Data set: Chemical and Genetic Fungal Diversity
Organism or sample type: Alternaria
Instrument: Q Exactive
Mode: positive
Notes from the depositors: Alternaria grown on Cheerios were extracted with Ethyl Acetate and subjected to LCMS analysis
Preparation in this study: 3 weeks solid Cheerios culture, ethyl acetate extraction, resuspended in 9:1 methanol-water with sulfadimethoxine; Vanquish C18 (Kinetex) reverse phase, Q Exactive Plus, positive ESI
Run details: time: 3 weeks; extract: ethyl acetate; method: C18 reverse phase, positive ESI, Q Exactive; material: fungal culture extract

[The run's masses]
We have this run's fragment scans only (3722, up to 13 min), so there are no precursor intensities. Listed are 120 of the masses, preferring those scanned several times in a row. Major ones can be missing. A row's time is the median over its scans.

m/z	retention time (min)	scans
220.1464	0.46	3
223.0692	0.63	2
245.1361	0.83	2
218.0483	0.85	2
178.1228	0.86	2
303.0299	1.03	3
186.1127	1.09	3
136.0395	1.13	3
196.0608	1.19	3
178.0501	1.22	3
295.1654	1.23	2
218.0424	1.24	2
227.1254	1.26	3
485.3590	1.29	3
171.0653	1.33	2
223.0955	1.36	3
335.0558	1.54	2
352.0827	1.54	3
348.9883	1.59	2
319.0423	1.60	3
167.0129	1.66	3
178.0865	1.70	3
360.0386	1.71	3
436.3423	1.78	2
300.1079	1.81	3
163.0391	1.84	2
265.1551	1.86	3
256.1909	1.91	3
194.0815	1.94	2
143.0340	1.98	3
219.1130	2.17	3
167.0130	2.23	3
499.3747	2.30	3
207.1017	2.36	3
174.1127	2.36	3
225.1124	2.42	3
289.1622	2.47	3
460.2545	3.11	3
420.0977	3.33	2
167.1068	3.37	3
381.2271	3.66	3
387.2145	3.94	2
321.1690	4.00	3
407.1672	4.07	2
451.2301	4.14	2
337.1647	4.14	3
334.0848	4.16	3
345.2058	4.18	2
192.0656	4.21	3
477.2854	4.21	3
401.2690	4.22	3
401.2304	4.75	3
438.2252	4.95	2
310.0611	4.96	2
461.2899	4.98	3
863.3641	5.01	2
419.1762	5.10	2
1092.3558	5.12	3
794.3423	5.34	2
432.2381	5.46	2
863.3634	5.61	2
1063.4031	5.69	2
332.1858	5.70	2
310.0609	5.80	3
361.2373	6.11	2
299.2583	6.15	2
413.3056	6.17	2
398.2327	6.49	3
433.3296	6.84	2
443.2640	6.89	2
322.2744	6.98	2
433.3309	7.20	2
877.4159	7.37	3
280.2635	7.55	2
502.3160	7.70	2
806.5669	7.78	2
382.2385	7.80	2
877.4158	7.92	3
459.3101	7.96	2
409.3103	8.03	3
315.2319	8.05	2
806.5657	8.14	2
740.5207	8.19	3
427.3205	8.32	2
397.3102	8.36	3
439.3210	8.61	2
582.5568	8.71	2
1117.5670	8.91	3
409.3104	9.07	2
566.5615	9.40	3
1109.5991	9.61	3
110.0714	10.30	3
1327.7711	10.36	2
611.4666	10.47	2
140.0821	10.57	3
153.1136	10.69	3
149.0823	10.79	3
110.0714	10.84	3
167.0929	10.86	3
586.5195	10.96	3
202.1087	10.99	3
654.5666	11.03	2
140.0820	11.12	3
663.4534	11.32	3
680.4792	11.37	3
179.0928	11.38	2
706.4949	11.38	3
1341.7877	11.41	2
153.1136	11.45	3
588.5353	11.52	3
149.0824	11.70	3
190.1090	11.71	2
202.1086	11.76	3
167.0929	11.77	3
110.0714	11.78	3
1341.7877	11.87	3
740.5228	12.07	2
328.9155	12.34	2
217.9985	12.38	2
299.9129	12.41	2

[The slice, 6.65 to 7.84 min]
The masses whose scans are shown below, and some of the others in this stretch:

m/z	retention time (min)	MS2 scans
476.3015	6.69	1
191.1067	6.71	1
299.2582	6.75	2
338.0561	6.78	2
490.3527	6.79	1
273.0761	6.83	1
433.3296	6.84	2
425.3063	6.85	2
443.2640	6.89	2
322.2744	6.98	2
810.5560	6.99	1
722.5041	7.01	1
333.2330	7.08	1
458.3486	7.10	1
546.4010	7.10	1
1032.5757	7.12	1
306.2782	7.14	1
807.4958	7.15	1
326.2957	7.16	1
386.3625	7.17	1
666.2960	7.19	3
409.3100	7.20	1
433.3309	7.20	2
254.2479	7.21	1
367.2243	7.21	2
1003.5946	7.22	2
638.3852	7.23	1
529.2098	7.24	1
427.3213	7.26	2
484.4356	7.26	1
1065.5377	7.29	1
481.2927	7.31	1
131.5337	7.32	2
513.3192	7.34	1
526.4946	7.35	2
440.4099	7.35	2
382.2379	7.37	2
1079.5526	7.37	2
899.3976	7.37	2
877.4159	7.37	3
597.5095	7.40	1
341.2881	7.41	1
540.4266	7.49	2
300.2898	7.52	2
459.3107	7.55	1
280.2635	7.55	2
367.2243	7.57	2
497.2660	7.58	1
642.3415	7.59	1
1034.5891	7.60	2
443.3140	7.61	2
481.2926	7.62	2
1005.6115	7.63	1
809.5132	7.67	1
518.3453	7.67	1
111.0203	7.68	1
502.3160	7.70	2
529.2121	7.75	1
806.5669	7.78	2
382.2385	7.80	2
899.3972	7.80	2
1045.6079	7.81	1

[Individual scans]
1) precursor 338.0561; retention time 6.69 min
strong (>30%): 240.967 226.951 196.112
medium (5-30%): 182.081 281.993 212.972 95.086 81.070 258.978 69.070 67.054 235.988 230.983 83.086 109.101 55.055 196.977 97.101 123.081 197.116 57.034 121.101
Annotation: Reads as inorganic or metal-containing ion. This scan alone may not settle the call. Estimated probability 0.78.

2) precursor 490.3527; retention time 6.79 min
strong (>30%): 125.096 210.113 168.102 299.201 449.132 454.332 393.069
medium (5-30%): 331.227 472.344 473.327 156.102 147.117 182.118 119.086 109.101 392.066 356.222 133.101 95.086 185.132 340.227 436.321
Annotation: Precursor ion composition C29H48NO5+; no structure assigned.
Annotated peaks: m/z 95.086 C7H11+; m/z 109.101 C8H13+; m/z 119.086 C9H11+; m/z 125.096 C8H13O+; m/z 133.101 C10H13+; m/z 147.117 C11H15+; m/z 156.102 C8H14NO2+; m/z 168.102 C9H14NO2+; m/z 182.118 C10H16NO2+; m/z 185.132 C14H17+; m/z 210.113 C11H16NO3+; m/z 299.201 C20H27O2+; m/z 331.227 C21H31O3+; m/z 436.321 C29H42NO2+; m/z 454.332 C29H44NO3+; m/z 472.344 C29H46NO4+; m/z 473.327 C29H45O5+

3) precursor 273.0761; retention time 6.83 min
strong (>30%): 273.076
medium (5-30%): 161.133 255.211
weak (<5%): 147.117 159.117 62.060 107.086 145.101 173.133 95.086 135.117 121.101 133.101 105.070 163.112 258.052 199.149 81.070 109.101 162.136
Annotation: Best ion formula, uncertain: C15H13O5+. This spectrum alone may not be enough to confirm it.

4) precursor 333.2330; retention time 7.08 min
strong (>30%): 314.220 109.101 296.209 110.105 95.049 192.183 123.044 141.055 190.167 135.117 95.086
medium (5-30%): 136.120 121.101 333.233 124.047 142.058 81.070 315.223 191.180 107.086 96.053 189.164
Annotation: By mass alone: 135.117 C10H15+, 123.044 C7H7O2+, 109.101 C8H13+, 107.086 C8H11+, 95.086 C7H11+, 95.049 C6H7O+, 81.070 C6H9+. No formula scored well. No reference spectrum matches.

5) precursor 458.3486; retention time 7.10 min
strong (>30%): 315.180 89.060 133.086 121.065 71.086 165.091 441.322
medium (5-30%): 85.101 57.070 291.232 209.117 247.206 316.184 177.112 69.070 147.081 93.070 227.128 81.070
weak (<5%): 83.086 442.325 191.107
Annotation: Ion C25H48NO6+, likely [M+NH4]+ of C25H44O6; structure open. Estimated probability 0.98. Likely class: Benzene and substituted derivatives.
Chance of each structure for C25H44O6 [M+NH4]+: CCCCCCC(C)(C)c1ccc(OCCOCCOCCOCCOCCO)cc1 (0.28); CCCCCCCCCc1ccc(OCCOCCOCCOCCOCCO)cc1 (0.14); other (0.58)
Annotated peaks: m/z 57.070 C4H9+; m/z 69.070 C5H9+; m/z 71.086 C5H11+; m/z 81.070 C6H9+; m/z 83.086 C6H11+; m/z 85.101 C6H13+; m/z 93.070 C7H9+; m/z 121.065 C8H9O+; m/z 147.081 C10H11O+; m/z 165.091 C10H13O2+; m/z 191.107 C12H15O2+; m/z 209.117 C12H17O3+; m/z 227.128 C12H19O4+; m/z 247.206 C17H27O+; m/z 315.180 C16H27O6+; m/z 441.322 C25H45O6+

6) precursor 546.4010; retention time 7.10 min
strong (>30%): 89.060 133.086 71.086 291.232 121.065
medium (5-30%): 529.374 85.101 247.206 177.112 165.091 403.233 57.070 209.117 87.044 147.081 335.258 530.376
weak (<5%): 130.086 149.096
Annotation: [M+NH4]+ of C29H52O8; a weak lead is CCCCCCCCCc1ccc(OCCOCCOCCOCCOCCOCCOCCO)cc1 or something close to it. Estimated probability 0.52. Likely class: Benzene and substituted derivatives.
Chance of each structure for C29H52O8 [M+NH4]+: CCCCCCCCCc1ccc(OCCOCCOCCOCCOCCOCCOCCO)cc1 (0.22); CCCCCCC(C)(C)c1ccc(OCCOCCOCCOCCOCCOCCOCCO)cc1 (0.18); other (0.60)
Annotated peaks: m/z 57.070 C4H9+; m/z 71.086 C5H11+; m/z 85.101 C6H13+; m/z 87.044 C4H7O2+; m/z 121.065 C8H9O+; m/z 147.081 C10H11O+; m/z 149.096 C10H13O+; m/z 165.091 C10H13O2+; m/z 209.117 C12H17O3+; m/z 247.206 C17H27O+; m/z 291.232 C19H31O2+; m/z 403.233 C20H35O8+; m/z 529.374 C29H53O8+

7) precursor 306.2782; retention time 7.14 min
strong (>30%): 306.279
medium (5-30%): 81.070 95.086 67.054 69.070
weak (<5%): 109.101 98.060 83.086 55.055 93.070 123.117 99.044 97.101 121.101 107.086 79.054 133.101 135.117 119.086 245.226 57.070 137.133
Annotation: Best ion formula, uncertain: C20H36NO+. Estimated probability 0.80.
Annotated peaks: m/z 55.055 C4H7+; m/z 57.070 C4H9+; m/z 67.054 C5H7+; m/z 69.070 C5H9+; m/z 79.054 C6H7+; m/z 81.070 C6H9+; m/z 83.086 C6H11+; m/z 93.070 C7H9+; m/z 95.086 C7H11+; m/z 97.101 C7H13+; m/z 98.060 C5H8NO+; m/z 107.086 C8H11+; m/z 109.101 C8H13+; m/z 119.086 C9H11+; m/z 123.117 C9H15+; m/z 133.101 C10H13+; m/z 135.117 C10H15+; m/z 137.133 C10H17+; m/z 245.226 C18H29+; m/z 306.279 precursor

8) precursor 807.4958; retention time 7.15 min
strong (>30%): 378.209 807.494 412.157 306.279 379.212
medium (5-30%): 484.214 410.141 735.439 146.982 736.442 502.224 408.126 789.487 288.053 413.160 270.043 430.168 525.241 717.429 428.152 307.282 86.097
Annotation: Mass differences fit H2O to 789.487. By mass alone: 86.097 C5H12N+. No formula scored well. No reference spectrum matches.

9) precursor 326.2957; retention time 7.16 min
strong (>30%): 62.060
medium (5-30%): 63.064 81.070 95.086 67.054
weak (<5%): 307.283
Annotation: By mass alone: 95.086 C7H11+, 81.070 C6H9+, 67.054 C5H7+, 62.060 C2H8NO+. No formula scored well. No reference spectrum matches.

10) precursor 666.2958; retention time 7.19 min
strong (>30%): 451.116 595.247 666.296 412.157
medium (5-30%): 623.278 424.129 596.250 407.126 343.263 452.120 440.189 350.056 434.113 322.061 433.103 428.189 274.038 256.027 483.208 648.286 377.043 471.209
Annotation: No formula scored well. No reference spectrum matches.

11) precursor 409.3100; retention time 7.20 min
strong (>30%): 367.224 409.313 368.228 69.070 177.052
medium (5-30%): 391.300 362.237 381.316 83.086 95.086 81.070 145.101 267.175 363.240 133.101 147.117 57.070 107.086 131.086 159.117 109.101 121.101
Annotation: Mass differences fit H2O to 391.300, CO to 381.316. By mass alone: 159.117 C12H15+, 147.117 C11H15+, 145.101 C11H13+, 133.101 C10H13+, 131.086 C10H11+, 109.101 C8H13+, 107.086 C8H11+, 95.086 C7H11+, 83.086 C6H11+, 81.070 C6H9+, 69.070 C5H9+, 57.070 C4H9+. No formula scored well. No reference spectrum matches.

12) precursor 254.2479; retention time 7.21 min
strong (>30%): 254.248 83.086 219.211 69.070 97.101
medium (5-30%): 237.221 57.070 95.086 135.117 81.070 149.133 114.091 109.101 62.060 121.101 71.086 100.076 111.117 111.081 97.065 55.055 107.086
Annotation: Ion C16H32NO+, likely [M+H]+ of C16H31NO; structure open. Estimated probability 0.75. Likely class: Fatty Acyls.
Annotated peaks: m/z 55.055 C4H7+; m/z 57.070 C4H9+; m/z 62.060 C2H8NO+; m/z 69.070 C5H9+; m/z 71.086 C5H11+; m/z 81.070 C6H9+; m/z 83.086 C6H11+; m/z 95.086 C7H11+; m/z 97.065 C6H9O+; m/z 97.101 C7H13+; m/z 100.076 C5H10NO+; m/z 107.086 C8H11+; m/z 109.101 C8H13+; m/z 111.081 C7H11O+; m/z 111.117 C8H15+; m/z 114.091 C6H12NO+; m/z 135.117 C10H15+; m/z 219.211 C16H27+; m/z 237.221 C16H29O+; m/z 254.248 precursor

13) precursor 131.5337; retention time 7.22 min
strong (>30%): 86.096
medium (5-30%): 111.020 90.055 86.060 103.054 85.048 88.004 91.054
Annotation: No formula scored well. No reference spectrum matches.

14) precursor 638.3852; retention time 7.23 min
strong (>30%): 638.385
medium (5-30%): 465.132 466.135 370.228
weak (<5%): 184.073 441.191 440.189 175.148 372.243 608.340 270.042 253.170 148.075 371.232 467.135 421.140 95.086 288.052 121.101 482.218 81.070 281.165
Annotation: By mass alone: 95.086 C7H11+, 81.070 C6H9+. No formula scored well. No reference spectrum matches.

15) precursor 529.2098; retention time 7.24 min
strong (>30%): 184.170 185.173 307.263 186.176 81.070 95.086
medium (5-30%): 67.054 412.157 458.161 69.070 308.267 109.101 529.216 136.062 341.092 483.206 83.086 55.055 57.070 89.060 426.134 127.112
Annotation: By mass alone: 136.062 C5H6N5+, 127.112 C8H15O+, 109.101 C8H13+, 95.086 C7H11+, 89.060 C4H9O2+, 83.086 C6H11+, 81.070 C6H9+, 69.070 C5H9+, 67.054 C5H7+, 57.070 C4H9+, 55.055 C4H7+. No formula scored well. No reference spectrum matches.

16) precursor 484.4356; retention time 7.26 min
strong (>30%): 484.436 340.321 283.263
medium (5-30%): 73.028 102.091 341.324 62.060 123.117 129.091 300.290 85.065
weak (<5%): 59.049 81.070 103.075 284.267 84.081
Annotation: Best ion formula, uncertain: C29H58NO4+. Estimated probability 0.88.
Annotated peaks: m/z 59.049 C3H7O+; m/z 62.060 C2H8NO+; m/z 73.028 C3H5O2+; m/z 81.070 C6H9+; m/z 84.081 C5H10N+; m/z 85.065 C5H9O+; m/z 102.091 C5H12NO+; m/z 103.075 C5H11O2+; m/z 123.117 C9H15+; m/z 129.091 C7H13O2+; m/z 283.263 C18H35O2+; m/z 300.290 C18H38NO2+; m/z 340.321 C21H42NO2+; m/z 484.436 precursor

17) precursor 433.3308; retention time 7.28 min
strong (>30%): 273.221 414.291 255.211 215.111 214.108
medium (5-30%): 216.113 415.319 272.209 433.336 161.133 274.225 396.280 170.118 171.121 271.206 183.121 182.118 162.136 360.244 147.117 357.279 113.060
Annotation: Best ion formula, uncertain: C27H45O4+. This scan alone may not settle the call.

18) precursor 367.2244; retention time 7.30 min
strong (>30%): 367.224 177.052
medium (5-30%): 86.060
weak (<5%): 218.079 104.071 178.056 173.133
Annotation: Best ion formula, uncertain: C22H32NaO3+. Estimated probability 0.81. Likely class: Prenol lipids.
Chance of each structure for C22H32O3 [M+Na]+: Tricycloalternarene 4a, COC1CCC(=O)C2=C1OC1(C)CC=C(C(C)CCC=C(C)C)C1C2 (0.19); Tricycloalternarene 4b, COC1CCC2=C(CC3C(C(C)CCC=C(C)C)=CCC3(C)O2)C1=O (0.16); other (0.65)
Annotated peaks: m/z 173.133 C13H17+; m/z 177.052 C8H10NaO3+; m/z 367.224 precursor

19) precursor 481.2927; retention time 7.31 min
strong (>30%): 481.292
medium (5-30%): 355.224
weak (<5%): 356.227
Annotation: Ion C28H42NaO5+, likely [M+Na]+ of C28H42O5; structure open. Estimated probability 0.82. Likely class: Prenol lipids.
Annotated peaks: m/z 355.224 C21H32NaO3+; m/z 481.292 precursor

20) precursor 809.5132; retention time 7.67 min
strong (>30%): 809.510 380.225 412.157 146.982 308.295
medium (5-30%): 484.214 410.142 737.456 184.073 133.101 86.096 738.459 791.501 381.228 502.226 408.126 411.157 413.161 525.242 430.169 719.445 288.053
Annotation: Mass differences fit H2O to 791.501. By mass alone: 133.101 C10H13+, 86.096 C5H12N+. No formula scored well. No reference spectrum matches.

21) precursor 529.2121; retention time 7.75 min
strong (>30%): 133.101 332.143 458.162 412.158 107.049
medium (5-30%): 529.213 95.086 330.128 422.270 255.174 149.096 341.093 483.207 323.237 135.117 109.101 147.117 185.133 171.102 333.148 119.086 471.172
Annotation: Mass differences fit CH2O2 to 483.207. Tentative formulas, best first: C34H29N2O4+ 0.82. Top candidate: [M+H]+ of C34H28N2O4. If C34H29N2O4+: assigned ions: 483.207 C33H27N2O2+, 471.172 C31H23N2O3+, 341.093 C21H13N2O3+, 332.143 C25H18N+, 330.128 C25H16N+, 185.133 C14H17+, 171.102 C9H15O3+, 149.096 C10H13O+, 147.117 C11H15+, 135.117 C10H15+, 133.101 C10H13+, 119.086 C9H11+, 109.101 C8H13+, 107.049 C7H7O+, 95.086 C7H11+. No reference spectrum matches.

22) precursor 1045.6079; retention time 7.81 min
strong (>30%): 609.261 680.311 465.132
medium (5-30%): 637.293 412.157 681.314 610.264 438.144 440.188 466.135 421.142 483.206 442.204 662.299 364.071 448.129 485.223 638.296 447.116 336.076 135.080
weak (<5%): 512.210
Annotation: Best ion formula, uncertain: C68H82N2NaO6+. Another ion of the same compound would help confirm this. Estimated probability 0.79.
Annotated peaks: m/z 135.080 C9H11O+; m/z 412.157 C29H20N2O+•; m/z 421.142 C26H22NaO4+; m/z 438.144 C26H23NaO5+•; m/z 465.132 C27H22NaO6+; m/z 609.261 C39H38NaO5+; m/z 637.293 C41H42NaO5+; m/z 680.311 C43H45NaO6+•

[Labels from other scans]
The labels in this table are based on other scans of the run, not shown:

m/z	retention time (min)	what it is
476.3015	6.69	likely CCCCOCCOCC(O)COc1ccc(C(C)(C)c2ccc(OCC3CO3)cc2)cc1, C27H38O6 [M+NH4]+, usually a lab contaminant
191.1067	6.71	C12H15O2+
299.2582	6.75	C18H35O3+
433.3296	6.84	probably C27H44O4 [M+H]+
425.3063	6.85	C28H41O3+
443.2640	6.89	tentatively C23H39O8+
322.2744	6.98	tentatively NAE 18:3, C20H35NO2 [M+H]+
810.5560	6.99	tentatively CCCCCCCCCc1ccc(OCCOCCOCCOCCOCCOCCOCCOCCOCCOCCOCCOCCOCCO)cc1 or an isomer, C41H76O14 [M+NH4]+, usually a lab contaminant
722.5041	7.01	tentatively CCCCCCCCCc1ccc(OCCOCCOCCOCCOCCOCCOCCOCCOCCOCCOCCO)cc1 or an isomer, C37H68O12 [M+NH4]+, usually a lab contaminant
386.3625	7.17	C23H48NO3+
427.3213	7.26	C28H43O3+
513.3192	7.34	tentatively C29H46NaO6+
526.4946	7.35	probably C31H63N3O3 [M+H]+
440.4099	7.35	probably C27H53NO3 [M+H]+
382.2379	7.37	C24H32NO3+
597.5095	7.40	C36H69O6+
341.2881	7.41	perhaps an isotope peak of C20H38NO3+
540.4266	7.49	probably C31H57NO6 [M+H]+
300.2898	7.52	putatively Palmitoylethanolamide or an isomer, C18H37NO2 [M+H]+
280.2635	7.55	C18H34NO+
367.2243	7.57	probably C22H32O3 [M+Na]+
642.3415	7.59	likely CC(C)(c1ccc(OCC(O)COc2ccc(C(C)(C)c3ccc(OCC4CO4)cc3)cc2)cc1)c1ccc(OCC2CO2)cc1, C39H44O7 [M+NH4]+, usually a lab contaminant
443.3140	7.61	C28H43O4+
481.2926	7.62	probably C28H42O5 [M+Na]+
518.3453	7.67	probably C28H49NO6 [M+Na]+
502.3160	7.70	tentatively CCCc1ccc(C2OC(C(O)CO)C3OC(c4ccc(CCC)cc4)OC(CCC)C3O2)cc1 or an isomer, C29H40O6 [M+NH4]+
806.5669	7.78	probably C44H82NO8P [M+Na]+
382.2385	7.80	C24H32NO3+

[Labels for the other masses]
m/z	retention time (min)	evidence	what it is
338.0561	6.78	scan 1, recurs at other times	probably an inorganic or metal-containing ion (perhaps background, or a peak's tail)
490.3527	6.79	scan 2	C29H48NO5+
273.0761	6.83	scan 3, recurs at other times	tentatively C15H13O5+ (perhaps background, or a peak's tail)
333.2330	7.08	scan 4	no label
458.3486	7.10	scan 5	probably C25H44O6 [M+NH4]+
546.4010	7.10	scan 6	tentatively CCCCCCCCCc1ccc(OCCOCCOCCOCCOCCOCCOCCO)cc1 or an isomer, C29H52O8 [M+NH4]+, usually a lab contaminant
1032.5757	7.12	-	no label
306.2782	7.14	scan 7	tentatively C20H36NO+
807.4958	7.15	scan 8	no label
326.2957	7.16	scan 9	no label
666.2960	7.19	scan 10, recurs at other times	no label (perhaps background, or a peak's tail)
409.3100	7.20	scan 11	no label
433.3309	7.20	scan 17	tentatively C27H45O4+
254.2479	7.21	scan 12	probably C16H31NO [M+H]+
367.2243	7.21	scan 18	tentatively C22H32NaO3+
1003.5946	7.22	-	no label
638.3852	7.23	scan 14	no label
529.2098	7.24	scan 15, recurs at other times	no label (perhaps background, or a peak's tail)
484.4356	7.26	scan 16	tentatively C29H58NO4+
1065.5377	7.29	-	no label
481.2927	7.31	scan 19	probably C28H42O5 [M+Na]+
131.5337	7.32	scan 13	no label
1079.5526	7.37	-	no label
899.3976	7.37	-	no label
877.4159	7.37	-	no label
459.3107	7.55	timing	probably [M+H]+ of the molecule that gives 481.2926 (C28H42O5)
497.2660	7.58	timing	probably [M+K]+ of the molecule that gives 481.2926 (C28H42O5)
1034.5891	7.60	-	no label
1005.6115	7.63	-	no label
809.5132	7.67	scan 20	no label
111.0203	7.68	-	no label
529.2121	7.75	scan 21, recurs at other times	no label (perhaps background, or a peak's tail)
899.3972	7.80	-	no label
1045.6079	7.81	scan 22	tentatively C68H82N2NaO6+

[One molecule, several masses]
- At 7.62 min, 3 masses probably come from one molecule, C28H42O5: 481.2926 [M+Na]+, 459.3107 [M+H]+ and 497.2660 [M+K]+.